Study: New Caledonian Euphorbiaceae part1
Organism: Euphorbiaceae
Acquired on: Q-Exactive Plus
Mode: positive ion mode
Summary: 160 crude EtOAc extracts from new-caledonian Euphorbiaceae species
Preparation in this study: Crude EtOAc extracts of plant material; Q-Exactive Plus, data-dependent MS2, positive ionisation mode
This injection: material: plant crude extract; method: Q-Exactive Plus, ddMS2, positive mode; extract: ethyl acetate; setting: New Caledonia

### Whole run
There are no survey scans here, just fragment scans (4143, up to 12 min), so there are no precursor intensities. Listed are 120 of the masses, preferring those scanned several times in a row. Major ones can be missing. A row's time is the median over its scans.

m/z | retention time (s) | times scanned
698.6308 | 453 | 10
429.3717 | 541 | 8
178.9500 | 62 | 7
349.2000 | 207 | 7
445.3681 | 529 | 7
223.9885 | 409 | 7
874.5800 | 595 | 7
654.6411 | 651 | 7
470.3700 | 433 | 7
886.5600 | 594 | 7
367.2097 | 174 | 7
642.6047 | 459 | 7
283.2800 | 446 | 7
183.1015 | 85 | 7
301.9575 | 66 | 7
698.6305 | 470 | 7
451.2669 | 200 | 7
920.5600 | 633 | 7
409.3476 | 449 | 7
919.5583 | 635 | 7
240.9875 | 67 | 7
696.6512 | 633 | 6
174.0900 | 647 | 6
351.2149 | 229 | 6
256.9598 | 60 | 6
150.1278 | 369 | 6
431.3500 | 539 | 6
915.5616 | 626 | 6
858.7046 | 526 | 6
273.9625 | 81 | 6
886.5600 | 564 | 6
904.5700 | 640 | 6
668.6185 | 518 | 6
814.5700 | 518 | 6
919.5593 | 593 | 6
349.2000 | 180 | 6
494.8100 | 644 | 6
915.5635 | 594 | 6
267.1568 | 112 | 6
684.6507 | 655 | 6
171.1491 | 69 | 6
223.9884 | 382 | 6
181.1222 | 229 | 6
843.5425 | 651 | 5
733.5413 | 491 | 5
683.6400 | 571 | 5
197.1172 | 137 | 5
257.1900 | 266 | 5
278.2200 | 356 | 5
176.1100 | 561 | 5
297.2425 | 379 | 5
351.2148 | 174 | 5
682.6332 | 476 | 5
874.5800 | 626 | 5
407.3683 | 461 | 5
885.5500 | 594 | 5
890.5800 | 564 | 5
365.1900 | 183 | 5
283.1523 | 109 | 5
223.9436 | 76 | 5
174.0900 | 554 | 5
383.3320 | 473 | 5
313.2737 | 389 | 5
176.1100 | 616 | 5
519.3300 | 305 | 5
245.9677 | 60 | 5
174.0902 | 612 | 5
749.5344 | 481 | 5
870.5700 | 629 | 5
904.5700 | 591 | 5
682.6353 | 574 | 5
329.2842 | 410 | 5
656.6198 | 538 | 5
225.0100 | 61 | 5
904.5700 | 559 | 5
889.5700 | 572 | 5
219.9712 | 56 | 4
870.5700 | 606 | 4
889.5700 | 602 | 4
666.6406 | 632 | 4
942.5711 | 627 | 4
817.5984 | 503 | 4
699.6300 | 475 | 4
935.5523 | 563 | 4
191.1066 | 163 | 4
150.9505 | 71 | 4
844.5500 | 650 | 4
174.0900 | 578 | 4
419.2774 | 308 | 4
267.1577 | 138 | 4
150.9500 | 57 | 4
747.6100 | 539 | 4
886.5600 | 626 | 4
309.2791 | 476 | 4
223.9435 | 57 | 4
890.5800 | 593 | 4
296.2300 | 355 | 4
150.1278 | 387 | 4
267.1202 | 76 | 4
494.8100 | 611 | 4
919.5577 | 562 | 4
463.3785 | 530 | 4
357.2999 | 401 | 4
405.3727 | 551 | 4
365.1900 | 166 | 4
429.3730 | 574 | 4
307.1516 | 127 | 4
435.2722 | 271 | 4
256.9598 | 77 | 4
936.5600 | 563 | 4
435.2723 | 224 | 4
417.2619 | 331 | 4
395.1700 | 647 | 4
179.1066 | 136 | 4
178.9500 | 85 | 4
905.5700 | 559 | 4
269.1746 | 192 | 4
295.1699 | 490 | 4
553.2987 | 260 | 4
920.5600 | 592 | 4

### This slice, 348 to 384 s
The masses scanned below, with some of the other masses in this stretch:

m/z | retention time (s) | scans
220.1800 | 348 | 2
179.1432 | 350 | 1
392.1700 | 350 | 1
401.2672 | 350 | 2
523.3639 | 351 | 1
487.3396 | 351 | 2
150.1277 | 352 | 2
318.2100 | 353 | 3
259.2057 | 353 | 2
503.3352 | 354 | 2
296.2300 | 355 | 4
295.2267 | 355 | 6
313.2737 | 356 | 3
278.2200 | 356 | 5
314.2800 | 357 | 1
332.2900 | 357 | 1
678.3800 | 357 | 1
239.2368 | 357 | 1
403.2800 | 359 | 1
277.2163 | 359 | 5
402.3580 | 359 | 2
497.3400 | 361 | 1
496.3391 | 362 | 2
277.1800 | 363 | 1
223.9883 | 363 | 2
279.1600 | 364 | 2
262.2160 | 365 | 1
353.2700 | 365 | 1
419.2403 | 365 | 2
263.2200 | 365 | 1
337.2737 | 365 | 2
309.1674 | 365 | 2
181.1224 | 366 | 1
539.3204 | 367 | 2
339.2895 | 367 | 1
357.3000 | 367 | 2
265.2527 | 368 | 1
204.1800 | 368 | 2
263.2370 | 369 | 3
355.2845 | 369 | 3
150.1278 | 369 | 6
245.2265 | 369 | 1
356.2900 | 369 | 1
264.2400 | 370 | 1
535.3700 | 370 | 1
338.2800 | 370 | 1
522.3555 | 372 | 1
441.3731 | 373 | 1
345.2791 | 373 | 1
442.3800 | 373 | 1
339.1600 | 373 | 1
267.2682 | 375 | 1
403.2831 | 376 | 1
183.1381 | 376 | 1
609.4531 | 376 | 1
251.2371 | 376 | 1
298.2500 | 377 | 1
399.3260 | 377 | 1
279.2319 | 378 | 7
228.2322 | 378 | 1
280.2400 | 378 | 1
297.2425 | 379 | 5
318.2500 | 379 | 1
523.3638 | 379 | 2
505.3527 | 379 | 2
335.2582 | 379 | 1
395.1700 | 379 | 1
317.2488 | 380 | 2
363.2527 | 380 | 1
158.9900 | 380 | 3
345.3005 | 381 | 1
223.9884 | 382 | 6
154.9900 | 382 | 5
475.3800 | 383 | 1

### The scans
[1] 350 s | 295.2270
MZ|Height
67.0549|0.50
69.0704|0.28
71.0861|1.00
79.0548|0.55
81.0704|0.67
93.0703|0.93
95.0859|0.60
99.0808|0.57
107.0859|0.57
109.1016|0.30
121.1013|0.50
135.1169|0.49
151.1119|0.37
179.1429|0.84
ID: FA 18:3;O, C18H30O3, [M+H]+ (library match). Compound class: fatty acid.
Peaks: 67.0549 C5H7+ | 69.0704 C5H9+ | 71.0861 C5H11+ | 79.0548 C6H7+ | 81.0704 C6H9+ | 93.0703 C7H9+ | 95.0859 C7H11+ | 99.0808 C6H11O+ | 107.0859 C8H11+ | 109.1016 C8H13+ | 151.1119 C10H15O+ | 179.1429 C12H19O+

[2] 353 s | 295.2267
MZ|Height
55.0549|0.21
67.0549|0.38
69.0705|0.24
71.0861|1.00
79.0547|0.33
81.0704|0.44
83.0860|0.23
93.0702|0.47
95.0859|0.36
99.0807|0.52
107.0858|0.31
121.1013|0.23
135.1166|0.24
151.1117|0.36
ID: Lipid FA 18:3;O (C18H30O3, [M+H]+), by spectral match. Only the carbons, unsaturation and extra oxygens of the chain are known. Belongs to fatty acid.
Peaks: 55.0549 C4H7+ | 67.0549 C5H7+ | 69.0705 C5H9+ | 71.0861 C5H11+ | 79.0547 C6H7+ | 81.0704 C6H9+ | 83.0860 C6H11+ | 93.0702 C7H9+ | 95.0859 C7H11+ | 99.0807 C6H11O+ | 107.0858 C8H11+ | 151.1117 C10H15O+

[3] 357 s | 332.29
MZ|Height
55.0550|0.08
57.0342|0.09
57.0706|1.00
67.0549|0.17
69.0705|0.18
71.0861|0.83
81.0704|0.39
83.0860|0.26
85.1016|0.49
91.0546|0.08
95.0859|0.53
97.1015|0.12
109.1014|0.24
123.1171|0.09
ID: Fragments with one fitting formula: 123.1171 C9H15+, 109.1014 C8H13+, 97.1015 C7H13+, 95.0859 C7H11+, 91.0546 C7H7+, 85.1016 C6H13+, 83.0860 C6H11+, 81.0704 C6H9+, 71.0861 C5H11+, 69.0705 C5H9+.

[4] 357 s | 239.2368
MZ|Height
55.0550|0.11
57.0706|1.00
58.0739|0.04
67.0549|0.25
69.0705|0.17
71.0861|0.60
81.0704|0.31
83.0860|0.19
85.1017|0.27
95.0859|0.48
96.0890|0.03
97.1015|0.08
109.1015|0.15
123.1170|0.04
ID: Fragments with one fitting formula: 109.1015 C8H13+, 97.1015 C7H13+, 95.0859 C7H11+, 85.1017 C6H13+, 83.0860 C6H11+, 81.0704 C6H9+, 71.0861 C5H11+.

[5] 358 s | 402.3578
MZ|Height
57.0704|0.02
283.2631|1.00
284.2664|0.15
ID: No annotation.

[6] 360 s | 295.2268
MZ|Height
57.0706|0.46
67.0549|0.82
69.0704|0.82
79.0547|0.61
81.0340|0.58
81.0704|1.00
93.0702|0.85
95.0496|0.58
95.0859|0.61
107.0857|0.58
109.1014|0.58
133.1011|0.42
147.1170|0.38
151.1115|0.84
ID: C18H30O3, seen as [M+H]+: FA 18:3;O. The places of the oxygens and of any double bond are not determined. Class: fatty acid.
Peaks: 57.0706 C4H9+ | 67.0549 C5H7+ | 69.0704 C5H9+ | 79.0547 C6H7+ | 81.0340 C5H5O+ | 81.0704 C6H9+ | 93.0702 C7H9+ | 95.0496 C6H7O+ | 95.0859 C7H11+ | 107.0857 C8H11+ | 109.1014 C8H13+ | 151.1115 C10H15O+

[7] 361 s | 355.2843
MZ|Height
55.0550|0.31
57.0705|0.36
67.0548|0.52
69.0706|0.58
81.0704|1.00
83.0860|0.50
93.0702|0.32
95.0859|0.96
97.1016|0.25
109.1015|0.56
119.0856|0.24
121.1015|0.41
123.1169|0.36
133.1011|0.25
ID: Fragments with one fitting formula: 123.1169 C9H15+, 119.0856 C9H11+, 109.1015 C8H13+, 97.1016 C7H13+, 95.0859 C7H11+, 93.0702 C7H9+, 83.0860 C6H11+, 81.0704 C6H9+, 67.0548 C5H7+.

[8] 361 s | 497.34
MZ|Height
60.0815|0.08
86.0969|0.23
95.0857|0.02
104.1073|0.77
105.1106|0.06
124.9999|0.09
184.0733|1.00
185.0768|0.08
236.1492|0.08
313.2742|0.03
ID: Fragments with one fitting formula: 104.1073 C5H14NO+, 86.0969 C5H12N+.

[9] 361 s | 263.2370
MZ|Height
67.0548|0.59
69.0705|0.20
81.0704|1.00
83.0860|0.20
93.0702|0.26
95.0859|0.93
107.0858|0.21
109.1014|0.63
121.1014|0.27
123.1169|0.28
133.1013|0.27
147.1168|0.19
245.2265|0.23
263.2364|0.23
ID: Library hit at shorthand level: FA 18:2 | C18H32O2 | [M+H-H2O]+. (fatty acid).
Peaks: 67.0548 C5H7+ | 69.0705 C5H9+ | 81.0704 C6H9+ | 83.0860 C6H11+ | 93.0702 C7H9+ | 95.0859 C7H11+ | 107.0858 C8H11+ | 109.1014 C8H13+ | 123.1169 C9H15+ | 263.2364 precursor

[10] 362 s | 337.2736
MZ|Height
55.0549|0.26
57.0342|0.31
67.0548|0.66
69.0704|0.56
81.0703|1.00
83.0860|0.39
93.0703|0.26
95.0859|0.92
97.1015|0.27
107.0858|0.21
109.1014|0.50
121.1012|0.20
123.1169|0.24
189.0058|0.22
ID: Fragments with one fitting formula: 123.1169 C9H15+, 109.1014 C8H13+, 107.0858 C8H11+, 97.1015 C7H13+, 95.0859 C7H11+, 93.0703 C7H9+, 83.0860 C6H11+, 81.0703 C6H9+, 69.0704 C5H9+, 67.0548 C5H7+.

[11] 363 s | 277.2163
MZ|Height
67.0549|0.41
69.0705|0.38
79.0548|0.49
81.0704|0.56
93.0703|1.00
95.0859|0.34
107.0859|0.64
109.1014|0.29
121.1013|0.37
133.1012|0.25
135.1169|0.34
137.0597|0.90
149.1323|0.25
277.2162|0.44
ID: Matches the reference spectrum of FA 18:4: C18H28O2, ion [M+H]+. Belongs to fatty acid.
Peaks: 67.0549 C5H7+ | 69.0705 C5H9+ | 79.0548 C6H7+ | 81.0704 C6H9+ | 93.0703 C7H9+ | 95.0859 C7H11+ | 107.0859 C8H11+ | 109.1014 C8H13+ | 149.1323 C11H17+ | 277.2162 precursor

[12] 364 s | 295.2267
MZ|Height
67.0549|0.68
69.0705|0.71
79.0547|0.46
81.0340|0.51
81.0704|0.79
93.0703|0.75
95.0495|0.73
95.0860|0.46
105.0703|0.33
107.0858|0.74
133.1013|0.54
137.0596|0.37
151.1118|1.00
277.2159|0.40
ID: [M+H]+ of FA 18:3;O, C18H30O3; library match, given at the level the spectrum supports. Compound class: fatty acid.
Peaks: 67.0549 C5H7+ | 69.0705 C5H9+ | 79.0547 C6H7+ | 81.0340 C5H5O+ | 81.0704 C6H9+ | 93.0703 C7H9+ | 95.0495 C6H7O+ | 95.0860 C7H11+ | 105.0703 C8H9+ | 107.0858 C8H11+ | 151.1118 C10H15O+ | 277.2159 C18H29O2+ (loss of H2O)

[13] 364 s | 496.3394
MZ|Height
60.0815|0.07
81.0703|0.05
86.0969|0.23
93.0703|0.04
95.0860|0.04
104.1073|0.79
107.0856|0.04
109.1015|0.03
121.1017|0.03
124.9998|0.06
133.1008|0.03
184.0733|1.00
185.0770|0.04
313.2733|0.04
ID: lysophosphatidylcholine; LPC 16:0; C24H50NO7P; [M+H]+.
Peaks: 60.0815 C3H10N+ | 81.0703 C6H9+ | 86.0969 C5H12N+ | 93.0703 C7H9+ | 104.1073 C5H14NO+ | 107.0856 C8H11+ | 124.9998 C2H6O4P+ | 184.0733 C5H15NO4P+

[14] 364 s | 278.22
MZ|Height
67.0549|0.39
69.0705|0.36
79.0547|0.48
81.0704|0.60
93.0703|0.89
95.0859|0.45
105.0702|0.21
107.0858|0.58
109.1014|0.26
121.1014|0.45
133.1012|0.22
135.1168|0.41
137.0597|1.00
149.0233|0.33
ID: Ion formula probably C18H29O2+. The selected precursor is its M+1 isotope peak.

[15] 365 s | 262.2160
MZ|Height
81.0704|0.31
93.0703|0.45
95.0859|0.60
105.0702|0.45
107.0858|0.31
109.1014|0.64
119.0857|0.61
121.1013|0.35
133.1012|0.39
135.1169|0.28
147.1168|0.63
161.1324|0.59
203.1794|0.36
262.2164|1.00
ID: Fragments with one fitting formula: 161.1324 C12H17+, 119.0857 C9H11+, 109.1014 C8H13+, 107.0858 C8H11+, 105.0702 C8H9+, 95.0859 C7H11+, 93.0703 C7H9+, 81.0704 C6H9+.

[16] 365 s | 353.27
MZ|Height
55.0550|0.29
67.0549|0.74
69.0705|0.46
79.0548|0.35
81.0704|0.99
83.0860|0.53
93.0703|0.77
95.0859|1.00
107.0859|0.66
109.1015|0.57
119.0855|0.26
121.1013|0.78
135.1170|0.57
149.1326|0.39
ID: [M+H]+ of MG 18:3, C21H36O4; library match, given at the level the spectrum supports. Class: monoacylglycerol.
Peaks: 55.0550 C4H7+ | 67.0549 C5H7+ | 69.0705 C5H9+ | 79.0548 C6H7+ | 81.0704 C6H9+ | 83.0860 C6H11+ | 93.0703 C7H9+ | 95.0859 C7H11+ | 107.0859 C8H11+ | 109.1015 C8H13+ | 119.0855 C9H11+ | 149.1326 C11H17+

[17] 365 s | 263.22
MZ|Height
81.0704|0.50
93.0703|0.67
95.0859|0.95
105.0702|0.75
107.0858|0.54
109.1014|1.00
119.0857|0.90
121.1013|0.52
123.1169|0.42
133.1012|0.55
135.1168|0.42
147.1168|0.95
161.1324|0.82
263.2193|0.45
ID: Ion formula C17H28NO+; adduct and structure open. The selected precursor is its M+1 isotope peak.

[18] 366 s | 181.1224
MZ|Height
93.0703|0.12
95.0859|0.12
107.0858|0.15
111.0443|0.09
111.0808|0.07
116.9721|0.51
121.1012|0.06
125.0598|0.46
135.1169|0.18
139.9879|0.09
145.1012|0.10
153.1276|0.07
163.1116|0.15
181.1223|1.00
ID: Fragments with one fitting formula: 163.1116 C11H15O+, 153.1276 C10H17O+, 125.0598 C7H9O2+, 111.0808 C7H11O+, 111.0443 C6H7O2+, 107.0858 C8H11+, 95.0859 C7H11+, 93.0703 C7H9+.

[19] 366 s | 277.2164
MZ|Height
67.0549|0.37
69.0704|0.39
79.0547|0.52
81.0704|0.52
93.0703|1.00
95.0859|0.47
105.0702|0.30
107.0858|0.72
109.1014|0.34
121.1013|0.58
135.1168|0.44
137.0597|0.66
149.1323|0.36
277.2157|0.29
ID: [M+H]+ of FA 18:4, C18H28O2; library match, given at the level the spectrum supports. Compound class: fatty acid.
Peaks: 67.0549 C5H7+ | 69.0704 C5H9+ | 79.0547 C6H7+ | 81.0704 C6H9+ | 93.0703 C7H9+ | 95.0859 C7H11+ | 105.0702 C8H9+ | 107.0858 C8H11+ | 109.1014 C8H13+ | 149.1323 C11H17+ | 277.2157 precursor

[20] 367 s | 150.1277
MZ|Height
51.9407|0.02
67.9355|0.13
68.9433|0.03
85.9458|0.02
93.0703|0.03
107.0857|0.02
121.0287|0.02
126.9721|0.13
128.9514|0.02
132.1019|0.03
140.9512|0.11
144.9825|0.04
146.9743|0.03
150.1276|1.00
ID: Fragments with one fitting formula: 107.0857 C8H11+, 93.0703 C7H9+.

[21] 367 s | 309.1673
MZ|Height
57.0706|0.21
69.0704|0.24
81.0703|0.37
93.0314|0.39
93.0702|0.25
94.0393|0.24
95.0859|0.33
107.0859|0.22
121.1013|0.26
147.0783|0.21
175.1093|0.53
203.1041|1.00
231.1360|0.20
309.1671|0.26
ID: Fragments with one fitting formula: 107.0859 C8H11+, 95.0859 C7H11+, 93.0702 C7H9+, 81.0703 C6H9+, 69.0704 C5H9+.

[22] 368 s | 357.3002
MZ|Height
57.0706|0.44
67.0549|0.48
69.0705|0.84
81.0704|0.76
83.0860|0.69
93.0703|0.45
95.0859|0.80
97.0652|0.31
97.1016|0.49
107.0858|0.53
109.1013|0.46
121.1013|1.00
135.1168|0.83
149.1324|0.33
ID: [M+H]+ of MG 18:1, C21H40O4; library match, given at the level the spectrum supports. The chain is known only by its carbons and double bonds. (monoacylglycerol).
Peaks: 57.0706 C4H9+ | 67.0549 C5H7+ | 69.0705 C5H9+ | 81.0704 C6H9+ | 83.0860 C6H11+ | 93.0703 C7H9+ | 95.0859 C7H11+ | 97.0652 C6H9O+ | 97.1016 C7H13+ | 107.0858 C8H11+ | 109.1013 C8H13+ | 149.1324 C11H17+

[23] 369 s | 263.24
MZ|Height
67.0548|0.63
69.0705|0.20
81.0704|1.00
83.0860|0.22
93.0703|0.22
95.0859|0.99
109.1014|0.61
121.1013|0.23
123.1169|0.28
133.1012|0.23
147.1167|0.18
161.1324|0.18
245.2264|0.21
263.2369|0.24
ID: No confident match or formula.

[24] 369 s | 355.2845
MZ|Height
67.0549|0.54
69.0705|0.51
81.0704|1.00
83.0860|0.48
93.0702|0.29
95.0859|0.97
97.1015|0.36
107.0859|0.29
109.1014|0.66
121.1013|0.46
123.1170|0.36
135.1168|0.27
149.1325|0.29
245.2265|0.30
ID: Tentative: MG 18:2 (C21H38O4, [M+H]+). (monoacylglycerol).
Peaks: 81.0704 C6H9+ | 83.0860 C6H11+ | 93.0702 C7H9+ | 95.0859 C7H11+ | 97.1015 C7H13+ | 107.0859 C8H11+ | 109.1014 C8H13+ | 123.1170 C9H15+ | 149.1325 C11H17+ | 245.2265 C18H29+

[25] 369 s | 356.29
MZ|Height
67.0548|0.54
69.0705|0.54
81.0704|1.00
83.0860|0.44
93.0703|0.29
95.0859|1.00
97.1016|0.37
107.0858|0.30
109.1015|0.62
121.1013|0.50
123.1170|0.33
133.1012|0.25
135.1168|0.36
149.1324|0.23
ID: Fragments with one fitting formula: 149.1324 C11H17+, 123.1170 C9H15+, 109.1015 C8H13+, 107.0858 C8H11+, 97.1016 C7H13+, 95.0859 C7H11+, 93.0703 C7H9+, 83.0860 C6H11+, 81.0704 C6H9+, 69.0705 C5H9+, 67.0548 C5H7+.

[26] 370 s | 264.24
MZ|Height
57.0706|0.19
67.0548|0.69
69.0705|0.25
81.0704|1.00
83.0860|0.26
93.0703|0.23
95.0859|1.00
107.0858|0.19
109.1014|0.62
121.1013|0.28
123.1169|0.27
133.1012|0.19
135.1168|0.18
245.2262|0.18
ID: Ion formula C18H31O+; adduct and structure open. Likely class: Fatty Acyls. The selected precursor is its M+1 isotope peak.

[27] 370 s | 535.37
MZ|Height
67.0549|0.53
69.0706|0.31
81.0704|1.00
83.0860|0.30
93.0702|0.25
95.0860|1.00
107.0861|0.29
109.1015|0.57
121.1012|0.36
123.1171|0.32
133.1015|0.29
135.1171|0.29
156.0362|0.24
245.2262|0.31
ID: Fragments with one fitting formula: 123.1171 C9H15+, 109.1015 C8H13+, 107.0861 C8H11+, 95.0860 C7H11+, 93.0702 C7H9+, 83.0860 C6H11+, 81.0704 C6H9+.

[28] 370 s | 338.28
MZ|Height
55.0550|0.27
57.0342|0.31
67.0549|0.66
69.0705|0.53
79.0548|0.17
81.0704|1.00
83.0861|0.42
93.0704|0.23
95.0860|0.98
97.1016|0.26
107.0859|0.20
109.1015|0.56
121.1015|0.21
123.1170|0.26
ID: Fragments with one fitting formula: 123.1170 C9H15+, 109.1015 C8H13+, 107.0859 C8H11+, 97.1016 C7H13+, 95.0860 C7H11+, 93.0704 C7H9+, 83.0861 C6H11+, 81.0704 C6H9+, 79.0548 C6H7+.

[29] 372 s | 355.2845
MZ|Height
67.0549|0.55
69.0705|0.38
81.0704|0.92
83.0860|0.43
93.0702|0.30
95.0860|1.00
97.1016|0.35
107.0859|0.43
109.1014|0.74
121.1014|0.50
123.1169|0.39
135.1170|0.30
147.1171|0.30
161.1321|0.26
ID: Level 3: C21H38O4 | [M+H]+ | MG 18:2 or isomer. Compound class: monoacylglycerol.
Peaks: 81.0704 C6H9+ | 83.0860 C6H11+ | 93.0702 C7H9+ | 95.0860 C7H11+ | 97.1016 C7H13+ | 107.0859 C8H11+ | 109.1014 C8H13+ | 123.1169 C9H15+ | 161.1321 C12H17+

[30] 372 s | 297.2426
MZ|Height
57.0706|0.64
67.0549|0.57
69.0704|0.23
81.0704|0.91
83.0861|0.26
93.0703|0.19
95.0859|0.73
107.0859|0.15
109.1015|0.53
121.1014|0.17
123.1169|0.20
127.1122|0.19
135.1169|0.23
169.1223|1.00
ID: Formula C18H32O3 ([M+H]+), rings plus double bonds: 3. No structure assigned.
Peaks: 57.0706 C4H9+ | 67.0549 C5H7+ | 69.0704 C5H9+ | 81.0704 C6H9+ | 83.0861 C6H11+ | 93.0703 C7H9+ | 95.0859 C7H11+ | 107.0859 C8H11+ | 109.1015 C8H13+ | 123.1169 C9H15+ | 127.1122 C8H15O+ | 169.1223 C10H17O2+

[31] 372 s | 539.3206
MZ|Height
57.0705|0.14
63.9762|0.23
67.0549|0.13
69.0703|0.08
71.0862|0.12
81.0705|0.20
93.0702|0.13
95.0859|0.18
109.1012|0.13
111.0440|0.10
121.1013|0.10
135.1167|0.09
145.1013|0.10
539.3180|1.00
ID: Fragments with one fitting formula: 111.0440 C6H7O2+, 109.1012 C8H13+, 95.0859 C7H11+, 93.0702 C7H9+, 81.0705 C6H9+, 69.0703 C5H9+.

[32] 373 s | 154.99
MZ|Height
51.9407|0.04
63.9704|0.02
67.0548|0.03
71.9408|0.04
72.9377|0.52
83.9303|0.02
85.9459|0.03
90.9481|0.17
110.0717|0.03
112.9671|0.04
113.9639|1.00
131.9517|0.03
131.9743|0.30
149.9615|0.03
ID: Likely inorganic or metal-containing ion.

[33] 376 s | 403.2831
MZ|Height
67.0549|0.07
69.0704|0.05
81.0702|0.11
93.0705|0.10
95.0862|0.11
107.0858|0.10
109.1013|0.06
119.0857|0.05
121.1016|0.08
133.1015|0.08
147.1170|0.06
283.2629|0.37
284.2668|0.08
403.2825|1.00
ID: Formula C25H38O4, ion [M+H]+. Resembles terpestacin (CC1=CCC2(C)C(=O)C(O)=C(C(C)CO)C2CC=C(C)C(O)CCC(C)=CCC1) but not peak for peak; possibly an isomer. Class: Organic oxygen compounds > Organooxygen compounds.
Peaks: 67.0549 C5H7+ | 69.0704 C5H9+ | 81.0702 C6H9+ | 93.0705 C7H9+ | 95.0862 C7H11+ | 107.0858 C8H11+ | 109.1013 C8H13+ | 119.0857 C9H11+ | 283.2629 C18H35O2+ | 403.2825 precursor

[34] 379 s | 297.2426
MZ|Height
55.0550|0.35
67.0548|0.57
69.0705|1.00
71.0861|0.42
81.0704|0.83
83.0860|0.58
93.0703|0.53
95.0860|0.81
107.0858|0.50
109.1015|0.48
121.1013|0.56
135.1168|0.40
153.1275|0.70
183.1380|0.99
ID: Level 3: C18H32O3 | [M+H]+ | FA 18:2;O or isomer. Only the carbons, unsaturation and extra oxygens of the chain are known. Compound class: fatty acid.
Peaks: 55.0550 C4H7+ | 67.0548 C5H7+ | 69.0705 C5H9+ | 71.0861 C5H11+ | 81.0704 C6H9+ | 83.0860 C6H11+ | 93.0703 C7H9+ | 95.0860 C7H11+ | 107.0858 C8H11+ | 109.1015 C8H13+ | 153.1275 C10H17O+

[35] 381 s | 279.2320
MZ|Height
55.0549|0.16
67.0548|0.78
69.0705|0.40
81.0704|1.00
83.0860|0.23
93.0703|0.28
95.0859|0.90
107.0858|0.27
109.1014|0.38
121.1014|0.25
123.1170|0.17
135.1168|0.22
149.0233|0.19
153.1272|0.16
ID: Lipid FA 18:2;O (C18H32O3, [M+H-H2O]+), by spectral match. Only the carbons, unsaturation and extra oxygens of the chain are known. (fatty acid).
Peaks: 55.0549 C4H7+ | 67.0548 C5H7+ | 69.0705 C5H9+ | 81.0704 C6H9+ | 83.0860 C6H11+ | 93.0703 C7H9+ | 95.0859 C7H11+ | 107.0858 C8H11+ | 109.1014 C8H13+ | 123.1170 C9H15+

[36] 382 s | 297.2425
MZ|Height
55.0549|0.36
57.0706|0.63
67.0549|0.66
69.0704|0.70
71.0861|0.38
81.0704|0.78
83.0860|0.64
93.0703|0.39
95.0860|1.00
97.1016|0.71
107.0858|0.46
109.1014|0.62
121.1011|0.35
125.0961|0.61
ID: Lipid FA 18:2;O (C18H32O3, [M+H]+), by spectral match. Belongs to fatty acid.
Peaks: 55.0549 C4H7+ | 57.0706 C4H9+ | 67.0549 C5H7+ | 69.0704 C5H9+ | 71.0861 C5H11+ | 81.0704 C6H9+ | 83.0860 C6H11+ | 93.0703 C7H9+ | 95.0860 C7H11+ | 97.1016 C7H13+ | 107.0858 C8H11+ | 109.1014 C8H13+ | 125.0961 C8H13O+

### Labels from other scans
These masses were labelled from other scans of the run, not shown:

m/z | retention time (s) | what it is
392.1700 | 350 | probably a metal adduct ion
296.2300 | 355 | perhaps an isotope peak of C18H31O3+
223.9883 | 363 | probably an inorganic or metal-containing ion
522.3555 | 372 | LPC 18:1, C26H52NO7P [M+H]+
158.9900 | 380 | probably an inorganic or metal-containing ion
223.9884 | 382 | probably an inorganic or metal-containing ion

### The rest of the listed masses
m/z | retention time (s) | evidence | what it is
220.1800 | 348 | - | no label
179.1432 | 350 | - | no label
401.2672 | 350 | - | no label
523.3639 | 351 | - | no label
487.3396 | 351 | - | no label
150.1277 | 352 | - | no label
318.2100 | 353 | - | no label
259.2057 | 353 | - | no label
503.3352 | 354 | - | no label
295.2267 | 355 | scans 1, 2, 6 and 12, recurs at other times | putatively FA 18:3;O, C18H30O3 [M+H]+ (perhaps background, or a peak's tail)
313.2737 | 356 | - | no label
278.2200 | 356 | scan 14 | perhaps an isotope peak of C18H29O2+
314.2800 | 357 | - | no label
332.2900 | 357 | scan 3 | no label
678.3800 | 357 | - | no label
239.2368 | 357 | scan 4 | no label
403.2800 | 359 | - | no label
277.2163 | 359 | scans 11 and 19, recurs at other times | putatively FA 18:4, C18H28O2 [M+H]+ (perhaps background, or a peak's tail)
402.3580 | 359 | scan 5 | no label
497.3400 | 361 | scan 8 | no label
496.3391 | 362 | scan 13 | LPC 16:0, C24H50NO7P [M+H]+
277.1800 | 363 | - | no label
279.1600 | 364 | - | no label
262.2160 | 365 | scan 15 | no label
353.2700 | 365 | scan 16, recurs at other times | putatively MG 18:3, C21H36O4 [M+H]+ (perhaps background, or a peak's tail)
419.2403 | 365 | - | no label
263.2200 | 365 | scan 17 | perhaps an isotope peak of C17H28NO+
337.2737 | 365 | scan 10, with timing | probably [M+H-H2O]+ of the molecule that gives 355.2845 (tentatively MG 18:2 or an isomer)
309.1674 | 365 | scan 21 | no label
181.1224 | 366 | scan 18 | no label
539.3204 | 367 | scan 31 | no label
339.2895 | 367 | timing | probably [M+H-H2O]+ of the molecule that gives 357.3000 (putatively MG 18:1)
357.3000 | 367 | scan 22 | putatively MG 18:1, C21H40O4 [M+H]+
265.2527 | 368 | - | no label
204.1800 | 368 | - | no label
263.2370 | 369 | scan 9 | putatively FA 18:2, C18H32O2 [M+H-H2O]+
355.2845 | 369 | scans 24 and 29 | tentatively MG 18:2 or an isomer, C21H38O4 [M+H]+
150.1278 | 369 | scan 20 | no label
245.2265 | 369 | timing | probably [M+H-2H2O]+ of the molecule that gives 263.2370 (putatively FA 18:2)
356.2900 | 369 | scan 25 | no label
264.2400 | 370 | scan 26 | perhaps an isotope peak of C18H31O+
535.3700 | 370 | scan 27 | no label
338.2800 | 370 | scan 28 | no label
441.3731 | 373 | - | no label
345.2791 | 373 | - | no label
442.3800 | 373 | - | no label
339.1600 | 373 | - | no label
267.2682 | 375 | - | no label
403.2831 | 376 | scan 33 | tentatively terpestacin or an isomer, C25H38O4 [M+H]+
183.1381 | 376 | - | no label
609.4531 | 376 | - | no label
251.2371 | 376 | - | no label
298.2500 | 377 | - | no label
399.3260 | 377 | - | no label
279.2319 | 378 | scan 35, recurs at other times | putatively FA 18:2;O, C18H32O3 [M+H-H2O]+ (perhaps background, or a peak's tail)
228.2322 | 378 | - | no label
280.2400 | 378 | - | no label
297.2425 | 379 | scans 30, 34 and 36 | putatively FA 18:2;O, C18H32O3 [M+H]+
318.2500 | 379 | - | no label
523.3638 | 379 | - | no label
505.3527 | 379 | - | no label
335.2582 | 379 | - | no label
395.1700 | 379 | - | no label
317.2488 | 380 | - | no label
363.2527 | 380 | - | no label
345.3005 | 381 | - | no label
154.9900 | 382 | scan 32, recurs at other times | probably an inorganic or metal-containing ion (perhaps background, or a peak's tail)
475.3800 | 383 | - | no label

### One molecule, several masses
- At 367 s, 2 masses probably come from one molecule, putatively MG 18:1 (C21H40O4): 357.3000 [M+H]+ and 339.2895 [M+H-H2O]+.
- At 369 s, 2 masses probably come from one molecule, putatively FA 18:2 (C18H32O2): 263.2370 [M+H-H2O]+ and 245.2265 [M+H-2H2O]+.
- At 369 s, 2 masses probably come from one molecule, tentatively MG 18:2 or an isomer (C21H38O4): 355.2845 [M+H]+ and 337.2737 [M+H-H2O]+.